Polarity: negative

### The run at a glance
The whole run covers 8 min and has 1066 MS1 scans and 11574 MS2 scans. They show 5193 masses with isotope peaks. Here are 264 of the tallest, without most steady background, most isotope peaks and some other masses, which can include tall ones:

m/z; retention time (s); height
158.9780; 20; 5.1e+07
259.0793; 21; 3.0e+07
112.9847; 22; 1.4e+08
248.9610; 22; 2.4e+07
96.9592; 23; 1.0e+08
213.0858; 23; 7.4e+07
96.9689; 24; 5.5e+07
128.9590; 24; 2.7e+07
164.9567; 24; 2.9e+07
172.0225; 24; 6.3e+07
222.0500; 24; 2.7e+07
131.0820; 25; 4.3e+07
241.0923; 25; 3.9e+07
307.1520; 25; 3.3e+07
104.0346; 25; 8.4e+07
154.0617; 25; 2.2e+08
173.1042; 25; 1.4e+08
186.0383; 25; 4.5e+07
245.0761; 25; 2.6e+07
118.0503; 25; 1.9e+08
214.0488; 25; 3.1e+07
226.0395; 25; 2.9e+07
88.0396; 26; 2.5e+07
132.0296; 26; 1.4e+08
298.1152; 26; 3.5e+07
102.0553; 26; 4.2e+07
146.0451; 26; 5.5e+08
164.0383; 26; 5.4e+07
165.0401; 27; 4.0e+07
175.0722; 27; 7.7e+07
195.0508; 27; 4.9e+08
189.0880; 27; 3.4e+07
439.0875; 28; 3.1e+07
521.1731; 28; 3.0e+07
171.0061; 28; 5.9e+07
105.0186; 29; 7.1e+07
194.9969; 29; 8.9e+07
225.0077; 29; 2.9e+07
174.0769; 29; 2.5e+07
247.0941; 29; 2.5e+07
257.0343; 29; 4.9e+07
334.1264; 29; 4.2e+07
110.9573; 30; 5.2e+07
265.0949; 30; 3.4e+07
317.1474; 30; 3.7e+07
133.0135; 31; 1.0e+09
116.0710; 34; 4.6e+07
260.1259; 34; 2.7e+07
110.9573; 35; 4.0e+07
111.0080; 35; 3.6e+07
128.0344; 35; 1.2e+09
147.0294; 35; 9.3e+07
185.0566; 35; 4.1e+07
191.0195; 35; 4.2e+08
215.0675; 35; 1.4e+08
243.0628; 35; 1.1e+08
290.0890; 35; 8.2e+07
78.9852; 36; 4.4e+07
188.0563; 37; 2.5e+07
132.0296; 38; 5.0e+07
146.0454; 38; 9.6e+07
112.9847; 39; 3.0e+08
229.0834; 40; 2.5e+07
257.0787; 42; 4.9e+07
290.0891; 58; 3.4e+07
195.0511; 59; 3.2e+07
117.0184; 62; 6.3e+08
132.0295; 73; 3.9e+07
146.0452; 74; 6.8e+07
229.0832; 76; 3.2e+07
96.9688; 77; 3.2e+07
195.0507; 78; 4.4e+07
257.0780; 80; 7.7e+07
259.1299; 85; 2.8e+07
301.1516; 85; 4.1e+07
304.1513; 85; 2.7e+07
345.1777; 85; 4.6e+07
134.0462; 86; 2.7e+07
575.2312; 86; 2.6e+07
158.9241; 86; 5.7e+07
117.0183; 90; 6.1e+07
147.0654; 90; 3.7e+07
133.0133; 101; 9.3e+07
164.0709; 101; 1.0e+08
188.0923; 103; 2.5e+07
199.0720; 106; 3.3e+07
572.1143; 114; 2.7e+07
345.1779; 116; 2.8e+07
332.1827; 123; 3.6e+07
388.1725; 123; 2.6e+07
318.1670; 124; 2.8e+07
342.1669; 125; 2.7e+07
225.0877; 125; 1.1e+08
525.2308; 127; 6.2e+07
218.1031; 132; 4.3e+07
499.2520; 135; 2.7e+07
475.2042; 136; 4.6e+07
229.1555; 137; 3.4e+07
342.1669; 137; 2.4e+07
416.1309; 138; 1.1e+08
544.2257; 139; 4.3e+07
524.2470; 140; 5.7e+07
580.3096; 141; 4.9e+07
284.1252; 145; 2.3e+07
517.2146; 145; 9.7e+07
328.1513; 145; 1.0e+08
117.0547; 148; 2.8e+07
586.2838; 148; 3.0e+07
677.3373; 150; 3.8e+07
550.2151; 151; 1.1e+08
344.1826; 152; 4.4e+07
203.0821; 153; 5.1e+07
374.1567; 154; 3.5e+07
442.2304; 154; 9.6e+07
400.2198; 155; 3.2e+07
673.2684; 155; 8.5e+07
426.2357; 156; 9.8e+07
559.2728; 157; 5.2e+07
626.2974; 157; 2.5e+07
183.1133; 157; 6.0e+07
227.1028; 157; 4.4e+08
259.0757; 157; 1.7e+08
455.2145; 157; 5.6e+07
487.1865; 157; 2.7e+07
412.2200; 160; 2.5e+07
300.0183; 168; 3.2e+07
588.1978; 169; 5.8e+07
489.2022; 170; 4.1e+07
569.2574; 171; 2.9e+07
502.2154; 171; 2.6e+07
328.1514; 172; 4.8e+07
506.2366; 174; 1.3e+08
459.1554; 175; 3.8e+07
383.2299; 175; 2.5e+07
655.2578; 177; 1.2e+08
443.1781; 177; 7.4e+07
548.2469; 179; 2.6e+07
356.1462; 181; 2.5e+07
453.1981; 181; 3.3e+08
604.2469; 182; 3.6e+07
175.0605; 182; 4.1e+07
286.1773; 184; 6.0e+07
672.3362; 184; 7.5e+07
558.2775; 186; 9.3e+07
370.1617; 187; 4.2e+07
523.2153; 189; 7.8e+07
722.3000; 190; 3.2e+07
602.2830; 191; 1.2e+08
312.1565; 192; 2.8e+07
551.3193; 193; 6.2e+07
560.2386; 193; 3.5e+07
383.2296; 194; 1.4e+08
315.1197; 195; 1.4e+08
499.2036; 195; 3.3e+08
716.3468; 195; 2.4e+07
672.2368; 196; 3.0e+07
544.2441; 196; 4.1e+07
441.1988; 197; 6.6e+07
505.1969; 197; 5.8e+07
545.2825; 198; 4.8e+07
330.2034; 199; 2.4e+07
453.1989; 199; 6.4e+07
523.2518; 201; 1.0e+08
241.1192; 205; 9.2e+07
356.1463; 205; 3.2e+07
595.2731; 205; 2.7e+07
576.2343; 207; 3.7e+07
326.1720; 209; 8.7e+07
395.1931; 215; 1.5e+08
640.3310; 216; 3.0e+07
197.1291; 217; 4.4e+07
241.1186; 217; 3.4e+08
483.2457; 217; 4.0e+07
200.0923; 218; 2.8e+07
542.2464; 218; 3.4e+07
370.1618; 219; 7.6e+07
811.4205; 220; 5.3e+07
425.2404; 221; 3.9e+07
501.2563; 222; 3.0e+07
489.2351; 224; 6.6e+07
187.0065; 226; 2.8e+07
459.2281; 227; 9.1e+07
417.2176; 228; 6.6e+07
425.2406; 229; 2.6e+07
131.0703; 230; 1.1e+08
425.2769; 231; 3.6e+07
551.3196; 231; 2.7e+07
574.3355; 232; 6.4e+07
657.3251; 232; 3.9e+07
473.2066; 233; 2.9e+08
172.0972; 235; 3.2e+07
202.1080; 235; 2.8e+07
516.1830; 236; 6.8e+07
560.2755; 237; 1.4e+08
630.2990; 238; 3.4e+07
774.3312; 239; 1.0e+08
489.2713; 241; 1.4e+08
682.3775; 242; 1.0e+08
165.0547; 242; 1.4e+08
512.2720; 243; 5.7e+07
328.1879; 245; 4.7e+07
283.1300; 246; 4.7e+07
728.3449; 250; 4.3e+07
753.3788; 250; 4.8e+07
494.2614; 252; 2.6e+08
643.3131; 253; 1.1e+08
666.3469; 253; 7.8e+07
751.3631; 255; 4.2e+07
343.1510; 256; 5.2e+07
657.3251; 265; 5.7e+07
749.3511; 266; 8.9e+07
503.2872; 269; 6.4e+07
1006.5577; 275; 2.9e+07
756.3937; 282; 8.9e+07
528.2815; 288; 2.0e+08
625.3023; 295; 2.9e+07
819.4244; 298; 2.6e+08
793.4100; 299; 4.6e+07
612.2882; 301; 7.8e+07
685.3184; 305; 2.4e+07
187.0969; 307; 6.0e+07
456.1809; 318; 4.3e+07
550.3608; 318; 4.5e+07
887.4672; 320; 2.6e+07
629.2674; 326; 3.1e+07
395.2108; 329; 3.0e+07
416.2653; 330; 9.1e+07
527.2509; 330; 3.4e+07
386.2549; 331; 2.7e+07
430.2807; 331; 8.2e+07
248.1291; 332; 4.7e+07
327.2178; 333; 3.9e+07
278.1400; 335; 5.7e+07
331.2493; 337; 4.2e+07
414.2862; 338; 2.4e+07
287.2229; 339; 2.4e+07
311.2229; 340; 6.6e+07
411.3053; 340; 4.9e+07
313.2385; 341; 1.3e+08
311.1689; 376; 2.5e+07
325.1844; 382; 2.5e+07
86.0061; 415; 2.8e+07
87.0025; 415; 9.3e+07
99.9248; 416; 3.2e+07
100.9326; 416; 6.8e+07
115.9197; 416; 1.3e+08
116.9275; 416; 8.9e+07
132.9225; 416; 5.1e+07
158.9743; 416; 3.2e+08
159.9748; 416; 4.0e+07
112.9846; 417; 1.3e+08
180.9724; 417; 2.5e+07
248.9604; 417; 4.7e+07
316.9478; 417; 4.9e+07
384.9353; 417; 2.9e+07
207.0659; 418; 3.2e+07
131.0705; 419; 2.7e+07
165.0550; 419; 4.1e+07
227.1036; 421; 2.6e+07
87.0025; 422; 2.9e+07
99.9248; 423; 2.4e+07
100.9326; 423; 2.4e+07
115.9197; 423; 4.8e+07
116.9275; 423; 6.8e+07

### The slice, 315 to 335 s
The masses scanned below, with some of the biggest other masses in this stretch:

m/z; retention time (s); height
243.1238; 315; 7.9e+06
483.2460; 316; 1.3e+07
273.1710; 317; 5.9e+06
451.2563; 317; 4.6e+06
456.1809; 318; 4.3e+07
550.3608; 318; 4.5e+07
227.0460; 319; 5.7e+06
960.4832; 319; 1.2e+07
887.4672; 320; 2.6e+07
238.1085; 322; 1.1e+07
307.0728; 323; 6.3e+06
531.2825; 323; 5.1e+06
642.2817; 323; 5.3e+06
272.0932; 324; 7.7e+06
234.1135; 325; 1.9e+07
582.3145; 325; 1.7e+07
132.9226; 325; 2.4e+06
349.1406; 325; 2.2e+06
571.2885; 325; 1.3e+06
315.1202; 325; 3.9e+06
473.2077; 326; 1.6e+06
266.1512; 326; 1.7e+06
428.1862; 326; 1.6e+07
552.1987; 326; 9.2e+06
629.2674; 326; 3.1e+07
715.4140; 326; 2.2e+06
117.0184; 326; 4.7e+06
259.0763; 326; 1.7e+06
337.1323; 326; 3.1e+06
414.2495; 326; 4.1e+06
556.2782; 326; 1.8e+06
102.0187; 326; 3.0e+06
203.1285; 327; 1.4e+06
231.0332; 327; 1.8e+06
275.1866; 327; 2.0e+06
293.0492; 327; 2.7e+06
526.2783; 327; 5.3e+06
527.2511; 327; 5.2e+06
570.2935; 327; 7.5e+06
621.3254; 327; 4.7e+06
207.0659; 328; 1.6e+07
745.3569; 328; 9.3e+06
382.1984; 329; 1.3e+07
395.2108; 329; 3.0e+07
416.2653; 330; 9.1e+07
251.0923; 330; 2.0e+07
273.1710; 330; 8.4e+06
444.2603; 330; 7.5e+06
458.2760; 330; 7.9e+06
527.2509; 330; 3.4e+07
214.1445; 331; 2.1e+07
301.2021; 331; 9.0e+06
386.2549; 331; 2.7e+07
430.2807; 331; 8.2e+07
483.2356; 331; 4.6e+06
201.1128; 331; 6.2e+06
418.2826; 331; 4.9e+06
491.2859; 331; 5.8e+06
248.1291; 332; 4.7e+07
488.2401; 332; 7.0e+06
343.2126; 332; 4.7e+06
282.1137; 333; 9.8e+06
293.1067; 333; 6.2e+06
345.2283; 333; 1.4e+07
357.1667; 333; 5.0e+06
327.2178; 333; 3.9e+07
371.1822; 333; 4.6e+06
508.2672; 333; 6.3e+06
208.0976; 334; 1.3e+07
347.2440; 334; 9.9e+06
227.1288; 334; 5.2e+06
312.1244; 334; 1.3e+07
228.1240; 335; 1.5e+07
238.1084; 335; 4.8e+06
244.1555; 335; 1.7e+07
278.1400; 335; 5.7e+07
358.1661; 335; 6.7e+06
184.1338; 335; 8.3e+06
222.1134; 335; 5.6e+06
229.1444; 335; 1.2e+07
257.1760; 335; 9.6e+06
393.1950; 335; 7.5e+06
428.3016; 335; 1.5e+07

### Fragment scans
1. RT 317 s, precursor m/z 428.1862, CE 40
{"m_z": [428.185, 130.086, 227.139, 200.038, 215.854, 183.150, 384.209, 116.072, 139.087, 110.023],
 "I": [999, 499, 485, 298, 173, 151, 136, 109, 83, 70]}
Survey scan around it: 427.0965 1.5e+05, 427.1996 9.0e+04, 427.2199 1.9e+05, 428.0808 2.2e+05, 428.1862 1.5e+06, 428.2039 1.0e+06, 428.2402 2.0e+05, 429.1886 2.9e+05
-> Small ions: 116.072 C5H10NO2-, 110.023 C5H4NO2-. Candidate ion formulas, none certain: C19H30N3O6S- 0.34. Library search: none.

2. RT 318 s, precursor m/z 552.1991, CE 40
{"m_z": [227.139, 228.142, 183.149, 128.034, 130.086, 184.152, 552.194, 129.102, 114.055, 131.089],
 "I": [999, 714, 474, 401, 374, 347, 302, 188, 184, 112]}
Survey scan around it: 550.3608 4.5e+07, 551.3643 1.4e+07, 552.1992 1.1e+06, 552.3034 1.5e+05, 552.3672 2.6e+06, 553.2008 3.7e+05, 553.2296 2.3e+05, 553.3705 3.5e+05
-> Small ions: 128.034 C5H6NO3-. Formula: undetermined. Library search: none. The spectrum may be mixed.

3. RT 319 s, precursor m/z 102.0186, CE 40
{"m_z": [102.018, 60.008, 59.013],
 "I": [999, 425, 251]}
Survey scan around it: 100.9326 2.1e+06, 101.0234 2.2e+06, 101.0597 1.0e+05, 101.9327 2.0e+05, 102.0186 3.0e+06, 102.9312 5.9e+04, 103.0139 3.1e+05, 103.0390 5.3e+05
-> Best ion formula, uncertain: C3H4NO3-.
Peak assignments:
102.018 C3H4NO3- precursor
60.008 CH2NO2- (C2H2O lost)
59.013 C2H3O2- (HNCO lost)

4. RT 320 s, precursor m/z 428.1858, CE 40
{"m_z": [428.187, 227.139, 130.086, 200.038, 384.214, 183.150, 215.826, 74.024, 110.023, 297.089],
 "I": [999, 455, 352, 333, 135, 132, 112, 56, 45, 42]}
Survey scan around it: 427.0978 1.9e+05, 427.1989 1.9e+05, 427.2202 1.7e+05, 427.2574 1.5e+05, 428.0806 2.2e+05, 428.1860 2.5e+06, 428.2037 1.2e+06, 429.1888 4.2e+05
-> Small ions: 74.024 C2H4NO2-. Candidate ion formulas, none certain: C19H30N3O6S- 0.20. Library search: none.

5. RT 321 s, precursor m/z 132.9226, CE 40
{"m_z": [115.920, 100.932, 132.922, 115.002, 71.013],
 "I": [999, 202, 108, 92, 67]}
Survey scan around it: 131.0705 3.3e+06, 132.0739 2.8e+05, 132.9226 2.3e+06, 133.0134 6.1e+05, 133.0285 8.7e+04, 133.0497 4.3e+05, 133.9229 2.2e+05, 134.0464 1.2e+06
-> Formula: undetermined. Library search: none.

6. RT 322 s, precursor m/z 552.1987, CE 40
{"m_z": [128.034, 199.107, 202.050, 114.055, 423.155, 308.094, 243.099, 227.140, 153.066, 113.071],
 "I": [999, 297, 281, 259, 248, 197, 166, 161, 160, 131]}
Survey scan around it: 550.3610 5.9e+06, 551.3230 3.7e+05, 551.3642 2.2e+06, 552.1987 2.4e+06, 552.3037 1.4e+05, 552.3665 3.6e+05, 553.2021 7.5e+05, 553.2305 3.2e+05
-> Losses from the precursor: C5H7NO3 to 423.155. Small ions: 128.034 C5H6NO3-, 114.055 C5H8NO2-, 113.071 C5H9N2O-. Formula: undetermined. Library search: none.

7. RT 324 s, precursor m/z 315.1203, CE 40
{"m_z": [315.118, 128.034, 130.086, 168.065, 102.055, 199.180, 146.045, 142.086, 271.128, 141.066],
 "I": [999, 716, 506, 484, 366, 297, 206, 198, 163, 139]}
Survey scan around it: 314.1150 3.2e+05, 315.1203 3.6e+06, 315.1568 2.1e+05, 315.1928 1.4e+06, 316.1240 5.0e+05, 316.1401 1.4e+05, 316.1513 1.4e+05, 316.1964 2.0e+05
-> Ion formula C13H19N2O7-; adduct and structure open. Likely class: Carboxylic acids and derivatives.
Peak assignments:
315.118 C13H19N2O7- precursor
271.128 C12H19N2O5- (CO2 lost)
168.065 C8H10NO3-
146.045 C5H8NO4-
142.086 C7H12NO2-
141.066 C6H9N2O2-
130.086 C6H12NO2-
128.034 C5H6NO3-
102.055 C4H8NO2-

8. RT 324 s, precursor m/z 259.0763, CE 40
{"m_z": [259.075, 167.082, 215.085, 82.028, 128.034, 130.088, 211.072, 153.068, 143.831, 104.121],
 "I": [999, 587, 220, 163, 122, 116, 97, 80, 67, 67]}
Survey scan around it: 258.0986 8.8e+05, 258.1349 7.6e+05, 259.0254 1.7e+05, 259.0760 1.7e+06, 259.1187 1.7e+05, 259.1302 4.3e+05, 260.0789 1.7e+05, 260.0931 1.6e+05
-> Ion formula C10H15N2O4S-; adduct and structure open. Likely class: Carboxylic acids and derivatives.
Peak assignments:
259.075 C10H15N2O4S- precursor
215.085 C9H15N2O2S- (CO2 lost)
211.072 C9H11N2O4- (CH4S lost)
167.082 C8H11N2O2- (C2H4O2S lost)
130.088 C6H12NO2-
128.034 C5H6NO3-
82.028 C4H4NO-

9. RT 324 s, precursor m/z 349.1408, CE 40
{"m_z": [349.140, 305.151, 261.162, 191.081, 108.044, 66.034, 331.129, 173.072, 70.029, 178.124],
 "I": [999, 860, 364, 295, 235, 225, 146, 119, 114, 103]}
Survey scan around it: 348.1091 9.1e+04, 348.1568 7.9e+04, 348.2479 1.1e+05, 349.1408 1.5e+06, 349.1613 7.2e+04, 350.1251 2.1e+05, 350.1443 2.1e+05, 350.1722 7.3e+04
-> Losses from the precursor: H2O to 331.129. Small ions: 70.029 C3H4NO-, 66.034 C4H4N-. Candidate ion formulas, none certain: C14H25N2O6S- 0.26. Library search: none.

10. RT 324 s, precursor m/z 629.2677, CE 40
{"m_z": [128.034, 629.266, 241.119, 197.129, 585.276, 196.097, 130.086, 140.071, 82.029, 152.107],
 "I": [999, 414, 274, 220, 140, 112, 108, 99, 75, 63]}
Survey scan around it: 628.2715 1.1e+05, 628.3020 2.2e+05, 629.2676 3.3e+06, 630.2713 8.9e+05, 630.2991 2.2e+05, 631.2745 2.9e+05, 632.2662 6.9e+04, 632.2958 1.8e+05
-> Losses from the precursor: CO2 to 585.276. Small ions: 128.034 C5H6NO3-. Candidate ion formulas, none certain: C39H37N2O6- 0.10. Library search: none.

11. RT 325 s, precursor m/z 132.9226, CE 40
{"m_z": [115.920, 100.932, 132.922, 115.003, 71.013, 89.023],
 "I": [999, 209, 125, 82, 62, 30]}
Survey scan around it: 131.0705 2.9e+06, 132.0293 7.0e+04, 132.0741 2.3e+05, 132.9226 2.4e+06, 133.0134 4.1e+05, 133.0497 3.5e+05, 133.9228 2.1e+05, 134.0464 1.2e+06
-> Formula: undetermined. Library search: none.

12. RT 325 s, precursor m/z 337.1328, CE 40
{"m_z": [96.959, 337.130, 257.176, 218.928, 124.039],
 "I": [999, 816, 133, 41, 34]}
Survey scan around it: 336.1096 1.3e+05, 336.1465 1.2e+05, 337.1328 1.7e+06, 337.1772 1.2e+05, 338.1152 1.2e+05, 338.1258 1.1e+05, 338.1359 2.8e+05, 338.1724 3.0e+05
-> Ion C14H25O7S-, likely [M-H]- of C14H26O7S; structure open.
Peak assignments:
337.130 C14H25O7S- precursor
96.959 HO4S-

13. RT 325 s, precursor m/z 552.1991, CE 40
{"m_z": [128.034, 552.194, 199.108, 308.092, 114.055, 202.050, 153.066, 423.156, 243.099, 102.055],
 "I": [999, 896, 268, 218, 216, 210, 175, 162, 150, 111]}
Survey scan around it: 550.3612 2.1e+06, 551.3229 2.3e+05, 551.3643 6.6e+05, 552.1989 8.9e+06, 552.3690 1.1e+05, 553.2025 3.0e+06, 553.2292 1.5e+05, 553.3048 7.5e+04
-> Losses from the precursor: C5H7NO3 to 423.156. Small ions: 128.034 C5H6NO3-, 114.055 C5H8NO2-, 102.055 C4H8NO2-. Formula: undetermined. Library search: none.

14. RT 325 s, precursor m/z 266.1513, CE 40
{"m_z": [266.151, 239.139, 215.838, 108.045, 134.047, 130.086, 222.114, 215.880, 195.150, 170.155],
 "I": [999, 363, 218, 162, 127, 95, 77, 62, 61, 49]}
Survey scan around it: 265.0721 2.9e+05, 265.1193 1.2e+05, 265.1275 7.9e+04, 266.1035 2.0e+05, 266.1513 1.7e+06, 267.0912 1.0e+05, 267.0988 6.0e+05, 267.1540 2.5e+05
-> Tentatively Carbuterol, CC(C)(C)NCC(O)c1ccc(O)c(NC(N)=O)c1 (C13H21N3O3, [M-H]-).
Peak assignments:
266.151 C13H20N3O3- precursor
239.139 C12H19N2O3- (HCN lost)
195.150 C11H19N2O- (C2HNO2 lost)
170.155 C10H20NO- (C3N2O2 lost)
130.086 C6H12NO2-
108.045 C6H6NO-

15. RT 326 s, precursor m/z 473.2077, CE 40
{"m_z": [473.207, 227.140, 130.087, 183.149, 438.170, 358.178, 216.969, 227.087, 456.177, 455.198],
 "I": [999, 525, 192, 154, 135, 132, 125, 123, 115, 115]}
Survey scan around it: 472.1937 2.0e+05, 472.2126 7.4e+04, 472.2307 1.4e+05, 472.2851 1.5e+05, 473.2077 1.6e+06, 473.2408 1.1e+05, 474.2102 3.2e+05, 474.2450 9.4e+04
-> Likely magnesium adduct ion: MgC18H33N4O9-.

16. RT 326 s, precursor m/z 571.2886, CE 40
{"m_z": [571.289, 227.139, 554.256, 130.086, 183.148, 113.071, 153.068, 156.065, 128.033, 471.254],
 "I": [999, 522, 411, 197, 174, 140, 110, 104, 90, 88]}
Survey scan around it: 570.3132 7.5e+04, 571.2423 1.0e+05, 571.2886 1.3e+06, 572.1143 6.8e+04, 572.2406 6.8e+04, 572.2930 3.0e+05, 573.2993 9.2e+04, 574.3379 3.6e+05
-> Losses from the precursor: NH3 to 554.256. Small ions: 113.071 C5H9N2O-. Formula: undetermined. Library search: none.

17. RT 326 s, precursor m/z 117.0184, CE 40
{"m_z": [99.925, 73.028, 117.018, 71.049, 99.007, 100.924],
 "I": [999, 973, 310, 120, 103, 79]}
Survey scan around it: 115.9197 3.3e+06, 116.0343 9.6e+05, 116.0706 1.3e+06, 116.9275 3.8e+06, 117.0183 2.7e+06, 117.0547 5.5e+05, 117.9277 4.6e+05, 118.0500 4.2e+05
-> Tentatively Succinic acid, O=C(O)CCC(=O)O (C4H6O4, [M-H]-). The spectrum may be mixed.

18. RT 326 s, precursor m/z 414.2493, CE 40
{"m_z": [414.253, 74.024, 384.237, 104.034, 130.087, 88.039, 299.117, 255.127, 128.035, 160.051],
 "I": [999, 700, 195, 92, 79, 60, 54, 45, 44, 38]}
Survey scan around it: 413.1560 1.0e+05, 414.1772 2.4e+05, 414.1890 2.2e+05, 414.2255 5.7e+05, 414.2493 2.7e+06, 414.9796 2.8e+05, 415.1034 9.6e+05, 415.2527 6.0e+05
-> Losses from the precursor: CH2O to 384.237. Small ions: 130.087 C6H12NO2-, 128.035 C5H6NO3-, 104.034 C3H6NO3-, 88.039 C3H6NO2-, 74.024 C2H4NO2-. Often a marker: 74.024 (glycinate); isomers are possible. Formula: undetermined. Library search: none.

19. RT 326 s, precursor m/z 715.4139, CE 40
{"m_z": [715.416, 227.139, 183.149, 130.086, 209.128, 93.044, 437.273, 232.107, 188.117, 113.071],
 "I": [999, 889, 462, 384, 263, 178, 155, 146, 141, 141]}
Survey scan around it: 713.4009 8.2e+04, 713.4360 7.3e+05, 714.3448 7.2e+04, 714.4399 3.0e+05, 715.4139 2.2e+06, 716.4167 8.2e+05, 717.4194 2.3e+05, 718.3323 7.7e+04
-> Formula: undetermined. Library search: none.

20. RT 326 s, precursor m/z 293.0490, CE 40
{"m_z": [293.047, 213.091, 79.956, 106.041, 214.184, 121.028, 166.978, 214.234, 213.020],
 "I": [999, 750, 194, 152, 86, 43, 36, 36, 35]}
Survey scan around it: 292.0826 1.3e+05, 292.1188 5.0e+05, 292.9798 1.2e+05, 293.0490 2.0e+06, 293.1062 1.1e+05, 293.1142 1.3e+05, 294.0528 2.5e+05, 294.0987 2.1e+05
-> Best formula C14H14O5S as [M-H]-; not identified further.
Peak assignments:
293.047 C14H13O5S- precursor
213.091 C14H13O2- (SO3 lost)
213.020 C9H9O4S- (C5H4O lost)
121.028 C7H5O2-

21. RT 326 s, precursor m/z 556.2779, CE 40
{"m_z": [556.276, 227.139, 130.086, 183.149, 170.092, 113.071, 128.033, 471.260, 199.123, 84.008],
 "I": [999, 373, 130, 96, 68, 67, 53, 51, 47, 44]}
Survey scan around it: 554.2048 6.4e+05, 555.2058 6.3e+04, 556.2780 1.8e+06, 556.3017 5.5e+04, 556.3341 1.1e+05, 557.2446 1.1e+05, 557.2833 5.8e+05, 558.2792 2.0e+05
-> Ion C28H38N5O7-, likely [M-H]- of C28H39N5O7; structure open.
Possible structures for C28H39N5O7 [M-H]- (probability):
CC(C)CC(NC(=O)C1CCCN1C(=O)C(Cc1ccccc1)NC(=O)C1CCCN1C(=O)CNC=O)C(=O)O (in silico), p=0.06
CCC(C)C(NC(=O)C1CCCN1C(=O)C(Cc1ccccc1)NC(=O)C1CCCN1C(=O)CNC=O)C(=O)O (in silico), p=0.04
other, p=0.90
Peak assignments:
556.276 C28H38N5O7- precursor
227.139 C11H19N2O3-
199.123 C13H15N2-
183.149 C10H19N2O-
170.092 C7H12N3O2-
130.086 C6H12NO2-
113.071 C5H9N2O-
84.008 C3H2NO2-

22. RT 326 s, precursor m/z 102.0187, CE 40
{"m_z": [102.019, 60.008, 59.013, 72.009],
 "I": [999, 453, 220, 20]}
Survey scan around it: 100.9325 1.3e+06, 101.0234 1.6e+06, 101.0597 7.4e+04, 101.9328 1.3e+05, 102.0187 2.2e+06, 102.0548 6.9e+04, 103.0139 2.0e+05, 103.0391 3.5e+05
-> Best ion formula, uncertain: C3H4NO3-.
Peak assignments:
102.019 C3H4NO3- precursor
72.009 C2H2NO2- (CH2O lost)
60.008 CH2NO2- (C2H2O lost)
59.013 C2H3O2- (HNCO lost)

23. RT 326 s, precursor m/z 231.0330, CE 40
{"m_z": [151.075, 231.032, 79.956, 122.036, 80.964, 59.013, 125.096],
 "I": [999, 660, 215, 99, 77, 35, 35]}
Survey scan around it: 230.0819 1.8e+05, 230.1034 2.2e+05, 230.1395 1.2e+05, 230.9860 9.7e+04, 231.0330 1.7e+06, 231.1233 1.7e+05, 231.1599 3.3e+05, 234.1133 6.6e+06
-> Ion C9H11O5S-, likely [M-H]- of C9H12O5S; structure open. Likely class: Organic sulfuric acids and derivatives.
Peak assignments:
231.032 C9H11O5S- precursor
151.075 C9H11O2- (SO3 lost)
80.964 HO3S-

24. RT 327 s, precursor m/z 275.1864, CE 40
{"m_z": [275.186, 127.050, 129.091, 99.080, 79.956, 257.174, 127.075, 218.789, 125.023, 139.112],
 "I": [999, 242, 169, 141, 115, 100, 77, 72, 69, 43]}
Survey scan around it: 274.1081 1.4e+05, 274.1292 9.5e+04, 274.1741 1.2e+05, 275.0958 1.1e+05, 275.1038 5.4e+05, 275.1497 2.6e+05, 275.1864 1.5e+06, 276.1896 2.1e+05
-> Losses from the precursor: H2O to 257.174. Formula: undetermined. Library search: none.

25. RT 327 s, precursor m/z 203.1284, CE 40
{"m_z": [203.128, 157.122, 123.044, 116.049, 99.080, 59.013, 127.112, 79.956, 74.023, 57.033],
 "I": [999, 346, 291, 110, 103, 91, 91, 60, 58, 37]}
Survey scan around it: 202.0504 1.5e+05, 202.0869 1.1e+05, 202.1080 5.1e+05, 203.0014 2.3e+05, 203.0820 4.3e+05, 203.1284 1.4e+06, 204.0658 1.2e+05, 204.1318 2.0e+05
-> Ion formula C10H19O4-; adduct and structure open.
Peak assignments:
203.128 C10H19O4- precursor
157.122 C9H17O2- (CH2O2 lost)
127.112 C8H15O- (C2H4O3 lost)
123.044 C7H7O2-
99.080 C6H11O-
59.013 C2H3O2-
57.033 C3H5O-

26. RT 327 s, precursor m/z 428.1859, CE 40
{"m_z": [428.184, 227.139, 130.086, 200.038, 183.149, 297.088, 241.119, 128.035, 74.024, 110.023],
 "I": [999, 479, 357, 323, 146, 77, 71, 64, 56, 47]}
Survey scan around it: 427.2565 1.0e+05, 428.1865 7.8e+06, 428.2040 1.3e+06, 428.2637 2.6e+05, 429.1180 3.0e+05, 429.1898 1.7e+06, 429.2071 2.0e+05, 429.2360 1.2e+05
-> Small ions: 128.035 C5H6NO3-, 74.024 C2H4NO2-. Candidate ion formulas, none certain: C19H30N3O6S- 0.32. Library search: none.

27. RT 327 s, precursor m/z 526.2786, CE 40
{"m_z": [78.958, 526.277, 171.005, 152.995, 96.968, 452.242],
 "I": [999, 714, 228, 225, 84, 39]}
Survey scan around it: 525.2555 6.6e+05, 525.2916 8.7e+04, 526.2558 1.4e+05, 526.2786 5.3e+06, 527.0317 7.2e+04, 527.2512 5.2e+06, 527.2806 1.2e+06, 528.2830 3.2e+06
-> Best ion formula, uncertain: C23H45NO10P-. Likely class: Glycerophospholipids.
Peak assignments:
526.277 C23H45NO10P- precursor
171.005 C3H8O6P-
152.995 C3H6O5P-
96.968 H2O4P-
78.958 O3P-

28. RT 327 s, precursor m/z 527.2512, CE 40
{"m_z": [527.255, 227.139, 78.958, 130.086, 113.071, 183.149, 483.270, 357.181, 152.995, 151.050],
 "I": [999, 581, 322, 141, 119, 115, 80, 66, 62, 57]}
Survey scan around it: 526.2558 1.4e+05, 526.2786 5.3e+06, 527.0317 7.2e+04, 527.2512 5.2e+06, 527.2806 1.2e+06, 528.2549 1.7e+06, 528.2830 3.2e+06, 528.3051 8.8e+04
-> Small ions: 113.071 C5H9N2O-. Formula: undetermined. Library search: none.

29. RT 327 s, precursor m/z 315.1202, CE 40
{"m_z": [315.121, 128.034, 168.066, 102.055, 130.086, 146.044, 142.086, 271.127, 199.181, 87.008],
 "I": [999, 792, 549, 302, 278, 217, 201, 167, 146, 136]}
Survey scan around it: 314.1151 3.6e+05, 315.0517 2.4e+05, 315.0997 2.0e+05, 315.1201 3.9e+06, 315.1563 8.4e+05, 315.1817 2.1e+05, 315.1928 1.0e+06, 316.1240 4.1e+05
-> Losses from the precursor: CO2 to 271.127. Small ions: 128.034 C5H6NO3-, 102.055 C4H8NO2-, 87.008 C3H3O3-. Candidate ion formulas, none certain: C13H19N2O7- 0.31. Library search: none.

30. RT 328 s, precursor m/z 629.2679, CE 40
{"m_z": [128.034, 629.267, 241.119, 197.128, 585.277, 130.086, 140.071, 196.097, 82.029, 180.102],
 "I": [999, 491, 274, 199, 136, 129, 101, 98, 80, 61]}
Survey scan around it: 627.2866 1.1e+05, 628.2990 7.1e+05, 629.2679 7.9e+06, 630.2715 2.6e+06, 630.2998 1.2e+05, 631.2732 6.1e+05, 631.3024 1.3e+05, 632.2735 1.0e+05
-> Losses from the precursor: CO2 to 585.277. Small ions: 128.034 C5H6NO3-, 82.029 C4H4NO-. Candidate ion formulas, none certain: C32H41N2O11- 0.10. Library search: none.

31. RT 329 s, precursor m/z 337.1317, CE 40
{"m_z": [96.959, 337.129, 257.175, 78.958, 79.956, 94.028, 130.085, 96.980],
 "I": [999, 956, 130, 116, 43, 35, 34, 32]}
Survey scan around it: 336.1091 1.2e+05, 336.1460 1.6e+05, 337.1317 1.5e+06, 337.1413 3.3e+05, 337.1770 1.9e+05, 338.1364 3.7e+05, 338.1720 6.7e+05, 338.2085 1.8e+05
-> Ion C14H25O7S-, likely [M-H]- of C14H26O7S; structure open.
Peak assignments:
337.129 C14H25O7S- precursor
257.175 C14H25O4- (SO3 lost)
96.959 HO4S-

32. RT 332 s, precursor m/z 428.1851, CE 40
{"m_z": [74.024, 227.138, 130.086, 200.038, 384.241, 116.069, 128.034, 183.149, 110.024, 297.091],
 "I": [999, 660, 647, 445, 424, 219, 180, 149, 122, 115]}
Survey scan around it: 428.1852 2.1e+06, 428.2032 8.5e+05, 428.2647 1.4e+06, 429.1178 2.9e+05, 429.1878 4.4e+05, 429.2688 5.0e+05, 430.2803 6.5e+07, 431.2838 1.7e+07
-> Small ions: 128.034 C5H6NO3-, 116.069 C5H10NO2-, 110.024 C5H4NO2-, 74.024 C2H4NO2-. Often a marker: 74.024 (glycinate); isomers are possible. Candidate ion formulas, none certain: C19H30N3O6S- 0.11. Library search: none. The spectrum may be mixed.

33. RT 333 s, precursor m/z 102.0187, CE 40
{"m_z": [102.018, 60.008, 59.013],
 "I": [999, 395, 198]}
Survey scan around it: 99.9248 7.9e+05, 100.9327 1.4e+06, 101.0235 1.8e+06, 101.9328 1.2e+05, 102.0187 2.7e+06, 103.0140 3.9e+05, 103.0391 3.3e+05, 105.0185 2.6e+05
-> Best ion formula, uncertain: C3H4NO3-.
Peak assignments:
102.018 C3H4NO3- precursor
60.008 CH2NO2- (C2H2O lost)
59.013 C2H3O2- (HNCO lost)

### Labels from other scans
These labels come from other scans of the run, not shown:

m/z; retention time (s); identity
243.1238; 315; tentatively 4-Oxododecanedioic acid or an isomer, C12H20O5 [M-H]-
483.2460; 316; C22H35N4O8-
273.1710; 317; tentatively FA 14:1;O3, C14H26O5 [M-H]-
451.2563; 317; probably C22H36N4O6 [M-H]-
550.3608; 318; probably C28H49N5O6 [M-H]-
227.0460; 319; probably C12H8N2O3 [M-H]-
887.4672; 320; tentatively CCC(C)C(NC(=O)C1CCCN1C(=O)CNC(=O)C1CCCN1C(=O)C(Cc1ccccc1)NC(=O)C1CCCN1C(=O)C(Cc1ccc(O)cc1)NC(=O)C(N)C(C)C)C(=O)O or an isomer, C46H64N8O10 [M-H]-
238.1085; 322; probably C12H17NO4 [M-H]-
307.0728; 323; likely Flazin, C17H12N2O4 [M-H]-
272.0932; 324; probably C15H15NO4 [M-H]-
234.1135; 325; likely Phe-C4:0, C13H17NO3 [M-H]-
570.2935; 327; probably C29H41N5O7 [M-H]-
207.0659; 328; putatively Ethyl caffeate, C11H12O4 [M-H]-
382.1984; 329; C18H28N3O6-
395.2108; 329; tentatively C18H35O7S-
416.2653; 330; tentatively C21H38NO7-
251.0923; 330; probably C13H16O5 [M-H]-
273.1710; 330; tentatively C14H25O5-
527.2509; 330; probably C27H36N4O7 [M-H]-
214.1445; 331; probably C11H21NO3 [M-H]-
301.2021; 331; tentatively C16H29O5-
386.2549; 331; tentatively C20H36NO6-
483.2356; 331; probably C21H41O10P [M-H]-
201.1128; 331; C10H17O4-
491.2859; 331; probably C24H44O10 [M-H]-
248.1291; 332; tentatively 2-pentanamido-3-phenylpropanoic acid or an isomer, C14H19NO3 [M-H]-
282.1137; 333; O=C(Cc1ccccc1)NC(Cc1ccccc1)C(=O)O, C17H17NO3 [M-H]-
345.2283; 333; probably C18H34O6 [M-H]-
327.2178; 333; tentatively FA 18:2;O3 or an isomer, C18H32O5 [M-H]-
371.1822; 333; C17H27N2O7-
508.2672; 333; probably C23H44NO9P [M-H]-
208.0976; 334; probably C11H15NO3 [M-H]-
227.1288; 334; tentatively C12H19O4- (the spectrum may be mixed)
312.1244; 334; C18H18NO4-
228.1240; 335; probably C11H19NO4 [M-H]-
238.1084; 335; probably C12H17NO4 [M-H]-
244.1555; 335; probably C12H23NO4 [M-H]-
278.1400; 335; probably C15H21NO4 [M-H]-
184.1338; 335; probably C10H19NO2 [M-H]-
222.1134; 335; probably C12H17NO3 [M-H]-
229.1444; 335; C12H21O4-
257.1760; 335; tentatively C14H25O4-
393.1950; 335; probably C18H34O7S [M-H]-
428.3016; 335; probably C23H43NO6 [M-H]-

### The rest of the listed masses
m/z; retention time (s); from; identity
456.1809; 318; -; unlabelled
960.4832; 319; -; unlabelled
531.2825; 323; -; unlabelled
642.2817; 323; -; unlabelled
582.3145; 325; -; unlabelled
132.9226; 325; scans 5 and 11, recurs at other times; unlabelled (perhaps background, or a peak's tail)
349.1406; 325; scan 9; unlabelled
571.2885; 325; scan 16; unlabelled
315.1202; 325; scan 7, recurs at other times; C13H19N2O7- (perhaps background, or a peak's tail)
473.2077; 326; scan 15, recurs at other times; probably a magnesium adduct ion (perhaps background, or a peak's tail)
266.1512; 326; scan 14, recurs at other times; tentatively Carbuterol, C13H21N3O3 [M-H]- (perhaps background, or a peak's tail)
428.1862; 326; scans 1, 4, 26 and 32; unlabelled
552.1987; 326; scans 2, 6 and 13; unlabelled
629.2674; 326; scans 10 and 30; unlabelled
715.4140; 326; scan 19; unlabelled
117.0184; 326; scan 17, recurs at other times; tentatively Succinic acid, C4H6O4 [M-H]- (the spectrum may be mixed) (perhaps background, or a peak's tail)
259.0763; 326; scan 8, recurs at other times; C10H15N2O4S- (perhaps background, or a peak's tail)
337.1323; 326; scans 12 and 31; probably C14H26O7S [M-H]-
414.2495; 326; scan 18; unlabelled
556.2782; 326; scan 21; probably C28H39N5O7 [M-H]-
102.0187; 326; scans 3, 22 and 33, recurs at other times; tentatively C3H4NO3- (perhaps background, or a peak's tail)
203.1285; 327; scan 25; C10H19O4-
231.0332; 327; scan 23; probably C9H12O5S [M-H]-
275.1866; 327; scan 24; unlabelled
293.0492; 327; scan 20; probably C14H14O5S [M-H]-
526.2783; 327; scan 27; tentatively C23H45NO10P-
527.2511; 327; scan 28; unlabelled
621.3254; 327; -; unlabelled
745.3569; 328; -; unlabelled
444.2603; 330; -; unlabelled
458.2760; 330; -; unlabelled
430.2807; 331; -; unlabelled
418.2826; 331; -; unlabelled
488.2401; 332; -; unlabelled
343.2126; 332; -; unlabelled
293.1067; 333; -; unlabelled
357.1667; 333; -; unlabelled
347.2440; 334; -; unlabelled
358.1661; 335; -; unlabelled